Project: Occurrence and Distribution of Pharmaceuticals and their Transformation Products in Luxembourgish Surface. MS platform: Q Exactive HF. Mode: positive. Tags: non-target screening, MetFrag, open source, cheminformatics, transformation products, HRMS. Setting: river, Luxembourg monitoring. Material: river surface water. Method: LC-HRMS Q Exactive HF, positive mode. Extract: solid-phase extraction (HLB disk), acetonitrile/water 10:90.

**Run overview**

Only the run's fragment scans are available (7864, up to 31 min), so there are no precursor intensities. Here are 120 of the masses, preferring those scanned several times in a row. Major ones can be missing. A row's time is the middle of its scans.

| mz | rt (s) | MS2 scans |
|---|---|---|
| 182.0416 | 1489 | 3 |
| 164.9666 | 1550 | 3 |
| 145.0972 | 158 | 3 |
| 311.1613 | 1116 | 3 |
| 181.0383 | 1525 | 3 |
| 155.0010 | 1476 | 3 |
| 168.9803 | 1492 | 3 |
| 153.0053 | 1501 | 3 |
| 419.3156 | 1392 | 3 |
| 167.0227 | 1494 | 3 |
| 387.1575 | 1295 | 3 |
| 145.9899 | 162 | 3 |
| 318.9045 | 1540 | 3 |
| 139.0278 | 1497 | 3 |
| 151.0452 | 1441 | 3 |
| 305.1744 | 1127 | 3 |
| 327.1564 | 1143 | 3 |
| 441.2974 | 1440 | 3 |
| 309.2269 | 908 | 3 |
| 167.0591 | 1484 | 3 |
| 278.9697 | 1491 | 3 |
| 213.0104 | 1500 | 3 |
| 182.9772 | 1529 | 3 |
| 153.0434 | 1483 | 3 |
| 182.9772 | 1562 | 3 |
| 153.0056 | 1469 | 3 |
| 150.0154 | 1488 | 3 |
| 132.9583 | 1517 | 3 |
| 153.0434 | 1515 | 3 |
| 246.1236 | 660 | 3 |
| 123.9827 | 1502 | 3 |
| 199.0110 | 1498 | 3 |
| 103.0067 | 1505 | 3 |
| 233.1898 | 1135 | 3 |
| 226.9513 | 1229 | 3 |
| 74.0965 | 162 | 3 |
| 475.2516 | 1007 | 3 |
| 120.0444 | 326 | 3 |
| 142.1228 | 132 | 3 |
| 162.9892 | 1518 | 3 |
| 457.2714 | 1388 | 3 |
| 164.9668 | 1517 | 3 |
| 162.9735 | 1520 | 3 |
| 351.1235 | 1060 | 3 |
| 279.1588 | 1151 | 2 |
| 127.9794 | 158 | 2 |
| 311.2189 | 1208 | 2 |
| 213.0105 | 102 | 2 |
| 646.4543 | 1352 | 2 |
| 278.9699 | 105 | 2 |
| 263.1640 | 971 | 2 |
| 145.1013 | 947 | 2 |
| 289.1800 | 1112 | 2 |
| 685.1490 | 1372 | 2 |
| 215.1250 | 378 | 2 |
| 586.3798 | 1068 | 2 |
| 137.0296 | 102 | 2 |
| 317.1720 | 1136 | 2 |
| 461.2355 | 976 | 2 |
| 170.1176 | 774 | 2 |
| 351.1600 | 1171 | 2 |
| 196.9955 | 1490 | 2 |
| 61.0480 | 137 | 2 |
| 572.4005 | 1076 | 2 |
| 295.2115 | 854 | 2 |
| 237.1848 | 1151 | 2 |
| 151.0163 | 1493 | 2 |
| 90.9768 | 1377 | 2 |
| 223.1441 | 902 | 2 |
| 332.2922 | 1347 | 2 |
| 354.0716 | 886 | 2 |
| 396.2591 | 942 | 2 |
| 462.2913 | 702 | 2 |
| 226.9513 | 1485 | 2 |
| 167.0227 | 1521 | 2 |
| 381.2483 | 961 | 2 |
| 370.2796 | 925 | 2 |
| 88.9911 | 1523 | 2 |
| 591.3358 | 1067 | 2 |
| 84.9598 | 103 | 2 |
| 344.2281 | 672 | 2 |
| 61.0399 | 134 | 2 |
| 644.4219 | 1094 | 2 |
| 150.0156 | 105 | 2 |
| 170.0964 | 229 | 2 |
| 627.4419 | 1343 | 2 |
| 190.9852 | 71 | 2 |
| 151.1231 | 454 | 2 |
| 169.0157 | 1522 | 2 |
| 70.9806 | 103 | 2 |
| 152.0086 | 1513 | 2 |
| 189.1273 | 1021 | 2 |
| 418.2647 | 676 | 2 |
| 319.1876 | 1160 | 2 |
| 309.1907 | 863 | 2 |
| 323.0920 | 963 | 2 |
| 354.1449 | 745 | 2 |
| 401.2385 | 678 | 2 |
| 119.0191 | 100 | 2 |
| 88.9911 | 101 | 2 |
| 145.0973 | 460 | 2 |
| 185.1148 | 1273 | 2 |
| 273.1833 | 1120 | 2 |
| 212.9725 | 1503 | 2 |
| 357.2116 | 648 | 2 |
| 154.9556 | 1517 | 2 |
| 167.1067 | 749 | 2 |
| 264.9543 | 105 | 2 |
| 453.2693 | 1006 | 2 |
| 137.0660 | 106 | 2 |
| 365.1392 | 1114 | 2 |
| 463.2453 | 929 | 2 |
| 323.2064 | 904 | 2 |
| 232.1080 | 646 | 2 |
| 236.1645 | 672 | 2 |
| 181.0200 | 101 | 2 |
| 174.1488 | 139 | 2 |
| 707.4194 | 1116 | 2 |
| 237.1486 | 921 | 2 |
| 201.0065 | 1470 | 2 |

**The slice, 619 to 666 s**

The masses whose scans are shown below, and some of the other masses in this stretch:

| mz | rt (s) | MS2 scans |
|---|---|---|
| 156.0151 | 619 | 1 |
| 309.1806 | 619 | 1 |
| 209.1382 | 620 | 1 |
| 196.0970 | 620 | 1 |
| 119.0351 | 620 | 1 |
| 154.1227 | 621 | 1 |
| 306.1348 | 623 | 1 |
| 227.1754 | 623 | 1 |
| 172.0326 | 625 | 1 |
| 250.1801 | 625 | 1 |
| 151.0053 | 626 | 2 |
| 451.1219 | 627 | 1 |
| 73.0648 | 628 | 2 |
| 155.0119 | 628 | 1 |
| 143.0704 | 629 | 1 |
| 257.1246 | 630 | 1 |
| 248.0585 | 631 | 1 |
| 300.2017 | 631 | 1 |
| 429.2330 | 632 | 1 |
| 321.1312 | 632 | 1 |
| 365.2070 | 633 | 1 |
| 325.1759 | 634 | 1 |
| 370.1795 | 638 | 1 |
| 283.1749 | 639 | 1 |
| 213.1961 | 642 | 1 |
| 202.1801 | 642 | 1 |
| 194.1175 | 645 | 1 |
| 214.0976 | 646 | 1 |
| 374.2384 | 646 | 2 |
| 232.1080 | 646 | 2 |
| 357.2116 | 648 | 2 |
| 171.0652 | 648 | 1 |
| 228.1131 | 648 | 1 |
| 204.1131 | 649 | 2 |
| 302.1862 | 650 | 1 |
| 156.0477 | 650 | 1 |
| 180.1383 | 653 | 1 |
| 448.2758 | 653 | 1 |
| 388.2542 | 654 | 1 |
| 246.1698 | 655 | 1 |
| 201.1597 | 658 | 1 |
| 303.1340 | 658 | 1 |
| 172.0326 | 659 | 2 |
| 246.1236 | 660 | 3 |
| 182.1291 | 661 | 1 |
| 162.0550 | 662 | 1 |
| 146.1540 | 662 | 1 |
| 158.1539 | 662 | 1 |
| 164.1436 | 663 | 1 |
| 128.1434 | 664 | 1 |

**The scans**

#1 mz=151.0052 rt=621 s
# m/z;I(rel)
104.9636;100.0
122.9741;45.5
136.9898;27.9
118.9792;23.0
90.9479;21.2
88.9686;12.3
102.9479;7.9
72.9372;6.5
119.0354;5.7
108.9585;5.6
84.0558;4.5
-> Reads as inorganic or metal-containing ion. Estimated probability 0.80.

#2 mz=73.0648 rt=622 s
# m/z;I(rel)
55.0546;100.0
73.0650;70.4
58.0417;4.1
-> C4H9O+; most likely C4H8O as [M+H]+. No structure assigned. Estimated probability 0.95. Class: Organooxygen compounds.
Chance of each structure for C4H8O [M+H]+:
- Butanone, CCC(C)=O, p=0.47
- 2-methylpropanal, CC(C)C=O, p=0.11
- other, p=0.42
Peak formulas, by exact mass:
- 55.0546 C4H7+
- 73.0650 C4H9O+ precursor

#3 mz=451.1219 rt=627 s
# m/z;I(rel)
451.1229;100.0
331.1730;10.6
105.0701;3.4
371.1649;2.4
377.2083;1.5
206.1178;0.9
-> Losses from the precursor: SO3 to 371.1649. Fragments with one fitting formula: 105.0701 C8H9+.

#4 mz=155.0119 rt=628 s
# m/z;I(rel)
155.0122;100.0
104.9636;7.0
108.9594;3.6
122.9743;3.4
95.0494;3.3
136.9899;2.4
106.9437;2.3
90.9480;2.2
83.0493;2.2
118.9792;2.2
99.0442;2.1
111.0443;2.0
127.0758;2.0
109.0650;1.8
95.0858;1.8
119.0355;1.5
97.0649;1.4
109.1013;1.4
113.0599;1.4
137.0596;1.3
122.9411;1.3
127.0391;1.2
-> Probably not a sample metabolite as such: iron adduct ion, FeCH11N2O3+. Estimated probability 0.97.

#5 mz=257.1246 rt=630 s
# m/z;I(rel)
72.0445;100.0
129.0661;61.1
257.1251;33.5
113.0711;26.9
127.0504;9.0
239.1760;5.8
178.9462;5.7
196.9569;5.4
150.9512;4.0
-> Ion formula C10H17N4O4+; adduct and structure open. Estimated probability 0.99.
Peak formulas, by exact mass:
- 72.0445 C3H6NO+
- 113.0711 C5H9N2O+
- 127.0504 C5H7N2O2+
- 129.0661 C5H9N2O2+
- 257.1251 C10H17N4O4+ precursor

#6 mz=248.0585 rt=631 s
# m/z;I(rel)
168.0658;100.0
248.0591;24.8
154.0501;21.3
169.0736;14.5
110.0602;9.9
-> C9H14NO5S+; most likely C9H13NO5S as [M+H]+. No structure assigned. Estimated probability 0.78.
Peak formulas, by exact mass:
- 110.0602 C6H8NO+
- 154.0501 C7H8NO3+
- 168.0658 C8H10NO3+
- 169.0736 C8H11NO3+•
- 248.0591 C9H14NO5S+ precursor

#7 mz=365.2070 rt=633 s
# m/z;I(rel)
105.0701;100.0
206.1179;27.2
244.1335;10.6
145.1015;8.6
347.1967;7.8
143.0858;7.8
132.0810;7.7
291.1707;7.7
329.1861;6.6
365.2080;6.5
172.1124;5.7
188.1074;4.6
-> C19H29N2O5+; most likely C19H28N2O5 as [M+H]+. No structure assigned. Estimated probability 0.90.
Peak formulas, by exact mass:
- 105.0701 C8H9+
- 132.0810 C9H10N+
- 143.0858 C11H11+
- 145.1015 C11H13+
- 172.1124 C12H14N+
- 188.1074 C12H14NO+
- 206.1179 C12H16NO2+
- 244.1335 C15H18NO2+
- 291.1707 C16H23N2O3+
- 329.1861 C19H25N2O3+
- 347.1967 C19H27N2O4+
- 365.2080 C19H29N2O5+ precursor

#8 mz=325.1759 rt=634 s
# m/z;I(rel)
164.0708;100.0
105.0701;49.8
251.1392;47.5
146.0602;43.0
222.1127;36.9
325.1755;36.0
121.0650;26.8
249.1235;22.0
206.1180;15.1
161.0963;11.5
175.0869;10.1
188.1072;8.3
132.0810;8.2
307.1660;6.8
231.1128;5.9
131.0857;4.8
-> C16H25N2O5+; most likely C16H24N2O5 as [M+H]+. No structure assigned. Estimated probability 0.95.
Peak formulas, by exact mass:
- 105.0701 C8H9+
- 121.0650 C8H9O+
- 131.0857 C10H11+
- 132.0810 C9H10N+
- 146.0602 C9H8NO+
- 161.0963 C11H13O+
- 164.0708 C9H10NO2+
- 175.0869 C10H11N2O+
- 188.1072 C12H14NO+
- 206.1180 C12H16NO2+
- 222.1127 C12H16NO3+
- 231.1128 C13H15N2O2+
- 249.1235 C13H17N2O3+
- 251.1392 C13H19N2O3+
- 307.1660 C16H23N2O4+
- 325.1755 C16H25N2O5+ precursor

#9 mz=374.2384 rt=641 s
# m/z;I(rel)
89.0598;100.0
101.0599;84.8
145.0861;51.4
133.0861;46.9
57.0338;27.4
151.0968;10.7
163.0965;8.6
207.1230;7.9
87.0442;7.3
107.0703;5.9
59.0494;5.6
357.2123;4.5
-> Tentatively 1,3-bis[2-[2-(2-hydroxyethoxy)ethoxy]ethoxy]propan-2-ol, OCCOCCOCCOCC(O)COCCOCCOCCO or a related isomer (C15H32O9, [M+NH4]+). Estimated probability 0.51.
Chance of each structure for C15H32O9 [M+NH4]+:
- 1,3-bis[2-[2-(2-hydroxyethoxy)ethoxy]ethoxy]propan-2-ol, OCCOCCOCCOCC(O)COCCOCCOCCO, p=0.32
- OCCOCCOCC(COCCOCCO)OCCOCCO, p=0.07
- OCCOCCOCCOCCOCCOCCOCC(O)CO, p=0.04
- other, p=0.57
Peak formulas, by exact mass:
- 57.0338 C3H5O+
- 59.0494 C3H7O+
- 87.0442 C4H7O2+
- 89.0598 C4H9O2+
- 101.0599 C5H9O2+
- 107.0703 C4H11O3+
- 133.0861 C6H13O3+
- 145.0861 C7H13O3+
- 151.0968 C6H15O4+
- 163.0965 C7H15O4+
- 357.2123 C15H33O9+

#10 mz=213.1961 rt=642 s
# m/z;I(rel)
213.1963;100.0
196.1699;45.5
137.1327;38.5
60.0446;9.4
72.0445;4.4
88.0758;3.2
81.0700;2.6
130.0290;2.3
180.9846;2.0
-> Ion formula C12H25N2O+; adduct and structure open. Estimated probability 0.99.
Peak formulas, by exact mass:
- 60.0446 C2H6NO+
- 72.0445 C3H6NO+
- 81.0700 C6H9+
- 88.0758 C4H10NO+
- 137.1327 C10H17+
- 196.1699 C12H22NO+
- 213.1963 C12H25N2O+ precursor

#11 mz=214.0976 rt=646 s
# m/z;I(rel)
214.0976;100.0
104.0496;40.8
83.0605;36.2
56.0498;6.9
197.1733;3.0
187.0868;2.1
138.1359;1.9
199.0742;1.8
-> Ion formula C12H12N3O+; adduct and structure open. Estimated probability 0.99. Class: Azoles.
Peak formulas, by exact mass:
- 56.0498 C3H6N+
- 83.0605 C4H7N2+
- 104.0496 C7H6N+
- 187.0868 C11H11N2O+
- 214.0976 C12H12N3O+ precursor

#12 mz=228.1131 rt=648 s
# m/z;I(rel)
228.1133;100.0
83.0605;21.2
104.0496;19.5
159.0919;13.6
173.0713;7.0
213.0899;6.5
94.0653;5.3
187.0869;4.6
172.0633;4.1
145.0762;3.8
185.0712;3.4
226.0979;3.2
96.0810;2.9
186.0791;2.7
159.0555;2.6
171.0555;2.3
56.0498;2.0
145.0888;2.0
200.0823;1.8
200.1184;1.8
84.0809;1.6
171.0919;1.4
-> Ion formula C13H14N3O+; adduct and structure open. Estimated probability 1.00.
Peak formulas, by exact mass:
- 56.0498 C3H6N+
- 83.0605 C4H7N2+
- 84.0809 C5H10N+
- 94.0653 C6H8N+
- 96.0810 C6H10N+
- 104.0496 C7H6N+
- 145.0762 C9H9N2+
- 159.0555 C9H7N2O+
- 159.0919 C10H11N2+
- 171.0555 C10H7N2O+
- 171.0919 C11H11N2+
- 172.0633 C10H8N2O+•
- 173.0713 C10H9N2O+
- 185.0712 C11H9N2O+
- 186.0791 C11H10N2O+•
- 187.0869 C11H11N2O+
- 200.0823 C11H10N3O+
- 200.1184 C12H14N3+
- 213.0899 C12H11N3O+•
- 228.1133 C13H14N3O+ precursor

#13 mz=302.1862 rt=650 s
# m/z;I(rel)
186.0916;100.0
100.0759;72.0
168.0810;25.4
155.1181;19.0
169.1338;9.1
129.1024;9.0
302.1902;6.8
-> C17H24N3O2+; most likely C17H23N3O2 as [M+H]+. No structure assigned. Estimated probability 0.83.
Peak formulas, by exact mass:
- 100.0759 C5H10NO+
- 129.1024 C6H13N2O+
- 155.1181 C8H15N2O+
- 168.0810 C12H10N+
- 169.1338 C9H17N2O+
- 186.0916 C12H12NO+
- 302.1902 C17H24N3O2+ precursor

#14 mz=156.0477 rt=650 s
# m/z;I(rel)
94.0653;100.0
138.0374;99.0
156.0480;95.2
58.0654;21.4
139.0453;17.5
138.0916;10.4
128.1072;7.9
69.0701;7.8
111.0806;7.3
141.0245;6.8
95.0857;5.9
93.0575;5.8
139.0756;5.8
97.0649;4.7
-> C7H10NOS+; most likely C7H9NOS as [M+H]+. No structure assigned. Estimated probability 0.88.
Chance of each structure for C7H9NOS [M+H]+:
- N-(2-methylsulfanylphenyl)hydroxylamine, CSc1ccccc1NO, p=0.34
- 2-methylsulfinylaniline, CS(=O)c1ccccc1N, p=0.04
- other, p=0.62
Peak formulas, by exact mass:
- 58.0654 C3H8N+
- 69.0701 C5H9+
- 94.0653 C6H8N+
- 97.0649 C6H9O+
- 138.0374 C7H8NS+
- 139.0453 C7H9NS+•
- 156.0480 C7H10NOS+ precursor

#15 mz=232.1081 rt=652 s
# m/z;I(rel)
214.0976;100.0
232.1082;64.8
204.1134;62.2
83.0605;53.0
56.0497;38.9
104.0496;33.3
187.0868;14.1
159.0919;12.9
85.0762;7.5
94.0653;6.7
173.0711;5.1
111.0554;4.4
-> C12H13N3O2, seen as [M+H]+. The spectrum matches 4-Formylaminoantipyrine, Cc1c(NC=O)c(=O)n(-c2ccccc2)n1C (MSI level 2).
Peak formulas, by exact mass:
- 56.0497 C3H6N+
- 83.0605 C4H7N2+
- 85.0762 C4H9N2+
- 94.0653 C6H8N+
- 104.0496 C7H6N+
- 111.0554 C5H7N2O+
- 159.0919 C10H11N2+
- 173.0711 C10H9N2O+
- 187.0868 C11H11N2O+
- 204.1134 C11H14N3O+
- 214.0976 C12H12N3O+
- 232.1082 C12H14N3O2+ precursor

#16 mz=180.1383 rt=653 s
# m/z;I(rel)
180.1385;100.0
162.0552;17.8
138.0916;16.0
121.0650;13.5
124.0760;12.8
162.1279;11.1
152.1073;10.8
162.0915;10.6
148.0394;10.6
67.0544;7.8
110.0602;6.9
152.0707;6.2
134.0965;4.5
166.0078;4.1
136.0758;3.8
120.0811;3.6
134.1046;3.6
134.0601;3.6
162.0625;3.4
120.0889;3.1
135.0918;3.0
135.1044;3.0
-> Best ion formula, uncertain: C11H18NO+. Estimated probability 0.89.
Peak formulas, by exact mass:
- 67.0544 C5H7+
- 110.0602 C6H8NO+
- 120.0811 C8H10N+
- 121.0650 C8H9O+
- 124.0760 C7H10NO+
- 134.0965 C9H12N+
- 135.1044 C9H13N+•
- 136.0758 C8H10NO+
- 138.0916 C8H12NO+
- 152.1073 C9H14NO+
- 162.1279 C11H16N+
- 180.1385 C11H18NO+ precursor

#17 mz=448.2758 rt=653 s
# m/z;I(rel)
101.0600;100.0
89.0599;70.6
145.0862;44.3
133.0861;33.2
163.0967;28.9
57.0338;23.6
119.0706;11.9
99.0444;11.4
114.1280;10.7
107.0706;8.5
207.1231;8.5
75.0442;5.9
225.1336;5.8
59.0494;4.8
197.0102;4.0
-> C18H42NO11+; most likely C18H38O11 as [M+NH4]+. No structure assigned. Estimated probability 0.98. Class: Organooxygen compounds.
Peak formulas, by exact mass:
- 57.0338 C3H5O+
- 59.0494 C3H7O+
- 75.0442 C3H7O2+
- 89.0599 C4H9O2+
- 99.0444 C5H7O2+
- 101.0600 C5H9O2+
- 107.0706 C4H11O3+
- 119.0706 C5H11O3+
- 133.0861 C6H13O3+
- 145.0862 C7H13O3+
- 163.0967 C7H15O4+
- 207.1231 C9H19O5+
- 225.1336 C9H21O6+

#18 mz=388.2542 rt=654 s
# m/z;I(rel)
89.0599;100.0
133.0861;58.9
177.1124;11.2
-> [M+NH4]+ of C16H34O9: Octaethylene glycol, OCCOCCOCCOCCOCCOCCOCCOCCO, or an isomer much like it. Estimated probability 0.93. Class: Organooxygen compounds.
Chance of each structure for C16H34O9 [M+NH4]+:
- Octaethylene glycol, OCCOCCOCCOCCOCCOCCOCCOCCO, p=0.46
- other, p=0.54
Peak formulas, by exact mass:
- 89.0599 C4H9O2+
- 133.0861 C6H13O3+
- 177.1124 C8H17O4+

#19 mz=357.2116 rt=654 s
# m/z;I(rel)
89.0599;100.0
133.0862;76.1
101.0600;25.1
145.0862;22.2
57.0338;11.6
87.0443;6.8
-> This mass peaks at the same time as that of scan 9, and together they fit one molecule, C15H32O9, as [M+NH4]+ there and [M+H]+ here. The ion is then C15H33O9+.
Chance of each structure for C15H32O9 [M+H]+:
- 1,3-bis[2-[2-(2-hydroxyethoxy)ethoxy]ethoxy]propan-2-ol, OCCOCCOCCOCC(O)COCCOCCOCCO, p=0.10
- OCCOCCOCCOCCOCC(O)COCCOCCO (in silico), p=0.07
- other, p=0.83
Peak formulas, by exact mass:
- 57.0338 C3H5O+
- 87.0443 C4H7O2+
- 89.0599 C4H9O2+
- 101.0600 C5H9O2+
- 133.0862 C6H13O3+
- 145.0862 C7H13O3+

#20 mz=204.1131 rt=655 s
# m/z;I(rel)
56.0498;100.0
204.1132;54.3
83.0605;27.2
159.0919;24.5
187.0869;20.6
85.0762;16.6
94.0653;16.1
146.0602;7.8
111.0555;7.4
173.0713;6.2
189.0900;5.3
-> Putatively 4-Aminoantipyrine (C11H13N3O, [M+H]+): Cc1c(N)c(=O)n(-c2ccccc2)n1C. (Organoheterocyclic compounds > Azoles).
Peak formulas, by exact mass:
- 56.0498 C3H6N+
- 83.0605 C4H7N2+
- 85.0762 C4H9N2+
- 94.0653 C6H8N+
- 111.0555 C5H7N2O+
- 146.0602 C9H8NO+
- 159.0919 C10H11N2+
- 173.0713 C10H9N2O+
- 187.0869 C11H11N2O+
- 204.1132 C11H14N3O+ precursor

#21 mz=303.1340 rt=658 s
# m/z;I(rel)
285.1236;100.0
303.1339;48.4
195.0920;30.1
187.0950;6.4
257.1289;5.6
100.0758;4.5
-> Tentatively Aspergillspin B, OCC(O)C(O)CC(O)c1nccc2c1[nH]c1ccccc12 (C16H18N2O4, [M+H]+). Estimated probability 0.52.
Chance of each structure for C16H18N2O4 [M+H]+:
- Aspergillspin B, OCC(O)C(O)CC(O)c1nccc2c1[nH]c1ccccc12, p=0.52
- other, p=0.48
Peak formulas, by exact mass:
- 100.0758 C5H10NO+
- 195.0920 C13H11N2+
- 257.1289 C15H17N2O2+
- 285.1236 C16H17N2O3+
- 303.1339 C16H19N2O4+ precursor

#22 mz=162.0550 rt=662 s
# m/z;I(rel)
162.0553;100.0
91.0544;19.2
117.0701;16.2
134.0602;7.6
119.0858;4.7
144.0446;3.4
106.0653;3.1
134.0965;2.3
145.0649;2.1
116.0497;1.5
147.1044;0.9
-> C9H8NO2+; most likely C9H7NO2 as [M+H]+. No structure assigned. Estimated probability 0.89.
Peak formulas, by exact mass:
- 91.0544 C7H7+
- 106.0653 C7H8N+
- 116.0497 C8H6N+
- 134.0602 C8H8NO+
- 144.0446 C9H6NO+
- 162.0553 C9H8NO2+ precursor

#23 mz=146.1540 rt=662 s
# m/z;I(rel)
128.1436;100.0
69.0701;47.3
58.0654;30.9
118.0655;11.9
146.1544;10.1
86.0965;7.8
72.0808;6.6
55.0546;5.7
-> Tentative: heptaminol (C8H19NO, [M+H]+), CC(N)CCCC(C)(C)O, or a close isomer.
Peak formulas, by exact mass:
- 55.0546 C4H7+
- 69.0701 C5H9+
- 128.1436 C8H18N+
- 146.1544 C8H20NO+ precursor

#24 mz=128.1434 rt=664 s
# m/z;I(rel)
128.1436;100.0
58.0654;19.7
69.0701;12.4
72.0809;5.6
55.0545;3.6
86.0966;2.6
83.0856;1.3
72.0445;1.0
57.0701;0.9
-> Comes out with scan 23, and the two masses fit one molecule, C8H19NO, as [M+H]+ there and [M+H-H2O]+ here. So this ion is probably C8H18N+.
Peak formulas, by exact mass:
- 55.0545 C4H7+
- 57.0701 C4H9+
- 58.0654 C3H8N+
- 69.0701 C5H9+
- 72.0809 C4H10N+
- 83.0856 C6H11+
- 86.0966 C5H12N+
- 128.1436 C8H18N+ precursor

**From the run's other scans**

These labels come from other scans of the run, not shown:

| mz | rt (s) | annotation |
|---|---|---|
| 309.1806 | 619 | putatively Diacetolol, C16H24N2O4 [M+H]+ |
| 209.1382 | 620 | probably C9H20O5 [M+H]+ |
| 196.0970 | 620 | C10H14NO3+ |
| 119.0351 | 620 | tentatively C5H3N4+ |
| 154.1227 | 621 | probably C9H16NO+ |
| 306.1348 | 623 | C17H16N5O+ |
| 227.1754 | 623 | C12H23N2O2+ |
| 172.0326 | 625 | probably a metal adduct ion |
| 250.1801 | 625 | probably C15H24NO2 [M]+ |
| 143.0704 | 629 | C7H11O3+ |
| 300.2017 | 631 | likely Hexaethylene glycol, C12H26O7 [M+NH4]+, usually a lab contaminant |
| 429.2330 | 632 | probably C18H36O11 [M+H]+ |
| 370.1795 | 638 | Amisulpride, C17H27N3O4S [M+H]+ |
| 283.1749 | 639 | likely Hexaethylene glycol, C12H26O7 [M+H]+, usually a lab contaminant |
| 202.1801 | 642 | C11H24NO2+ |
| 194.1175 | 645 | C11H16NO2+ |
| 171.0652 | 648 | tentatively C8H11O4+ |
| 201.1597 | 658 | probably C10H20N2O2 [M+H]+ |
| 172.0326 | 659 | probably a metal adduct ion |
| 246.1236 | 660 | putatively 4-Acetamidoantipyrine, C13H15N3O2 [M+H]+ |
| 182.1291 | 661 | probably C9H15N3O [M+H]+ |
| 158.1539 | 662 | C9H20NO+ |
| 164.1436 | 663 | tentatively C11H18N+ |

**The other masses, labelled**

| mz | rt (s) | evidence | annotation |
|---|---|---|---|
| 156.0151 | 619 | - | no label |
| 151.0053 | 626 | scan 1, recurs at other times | probably an inorganic or metal-containing ion (perhaps background, or a peak's tail) |
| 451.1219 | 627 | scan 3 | no label |
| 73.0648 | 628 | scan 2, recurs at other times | probably C4H8O [M+H]+ (perhaps background, or a peak's tail) |
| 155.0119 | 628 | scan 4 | probably an iron adduct ion |
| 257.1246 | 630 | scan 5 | C10H17N4O4+ |
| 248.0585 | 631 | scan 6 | probably C9H13NO5S [M+H]+ |
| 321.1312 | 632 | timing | probably [M+K]+ of the molecule that gives 300.2017 (likely Hexaethylene glycol), usually a lab contaminant |
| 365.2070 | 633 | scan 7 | probably C19H28N2O5 [M+H]+ |
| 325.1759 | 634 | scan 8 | probably C16H24N2O5 [M+H]+ |
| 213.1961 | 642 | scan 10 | C12H25N2O+ |
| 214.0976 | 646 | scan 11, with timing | probably [M+H-H2O]+ of the molecule that gives 232.1080 (putatively 4-Formylaminoantipyrine) |
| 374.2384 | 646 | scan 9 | tentatively 1,3-bis[2-[2-(2-hydroxyethoxy)ethoxy]ethoxy]propan-2-ol or an isomer, C15H32O9 [M+NH4]+, usually a lab contaminant |
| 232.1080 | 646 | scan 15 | putatively 4-Formylaminoantipyrine, C12H13N3O2 [M+H]+ |
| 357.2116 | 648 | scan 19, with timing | probably [M+H]+ of the molecule that gives 374.2384 (C15H32O9), usually a lab contaminant |
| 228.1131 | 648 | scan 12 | C13H14N3O+ |
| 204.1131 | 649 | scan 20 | putatively 4-Aminoantipyrine, C11H13N3O [M+H]+ |
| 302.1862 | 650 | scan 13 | probably C17H23N3O2 [M+H]+ |
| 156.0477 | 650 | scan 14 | probably C7H9NOS [M+H]+ |
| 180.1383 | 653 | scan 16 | tentatively C11H18NO+ |
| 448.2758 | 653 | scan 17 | probably C18H38O11 [M+NH4]+ |
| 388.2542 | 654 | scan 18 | Octaethylene glycol or an isomer, C16H34O9 [M+NH4]+, usually a lab contaminant |
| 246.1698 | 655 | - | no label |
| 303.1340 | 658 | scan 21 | tentatively Aspergillspin B, C16H18N2O4 [M+H]+ |
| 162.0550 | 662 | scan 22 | probably C9H7NO2 [M+H]+ |
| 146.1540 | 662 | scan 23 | tentatively heptaminol or an isomer, C8H19NO [M+H]+ |
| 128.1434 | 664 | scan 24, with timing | probably [M+H-H2O]+ of the molecule that gives 146.1540 (tentatively heptaminol or an isomer) |

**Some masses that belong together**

- At 631 s, 2 masses probably come from one molecule, likely Hexaethylene glycol (C12H26O7), usually a lab contaminant: 300.2017 [M+NH4]+ and 321.1312 [M+K]+.
- At 646 s, 2 masses probably come from one molecule, tentatively 1,3-bis[2-[2-(2-hydroxyethoxy)ethoxy]ethoxy]propan-2-ol or an isomer (C15H32O9), usually a lab contaminant: 374.2384 [M+NH4]+ and 357.2116 [M+H]+.
- At 646 s, 2 masses probably come from one molecule, putatively 4-Formylaminoantipyrine (C12H13N3O2): 232.1080 [M+H]+ and 214.0976 [M+H-H2O]+.
- At 662 s, 2 masses probably come from one molecule, tentatively heptaminol or an isomer (C8H19NO): 146.1540 [M+H]+ and 128.1434 [M+H-H2O]+.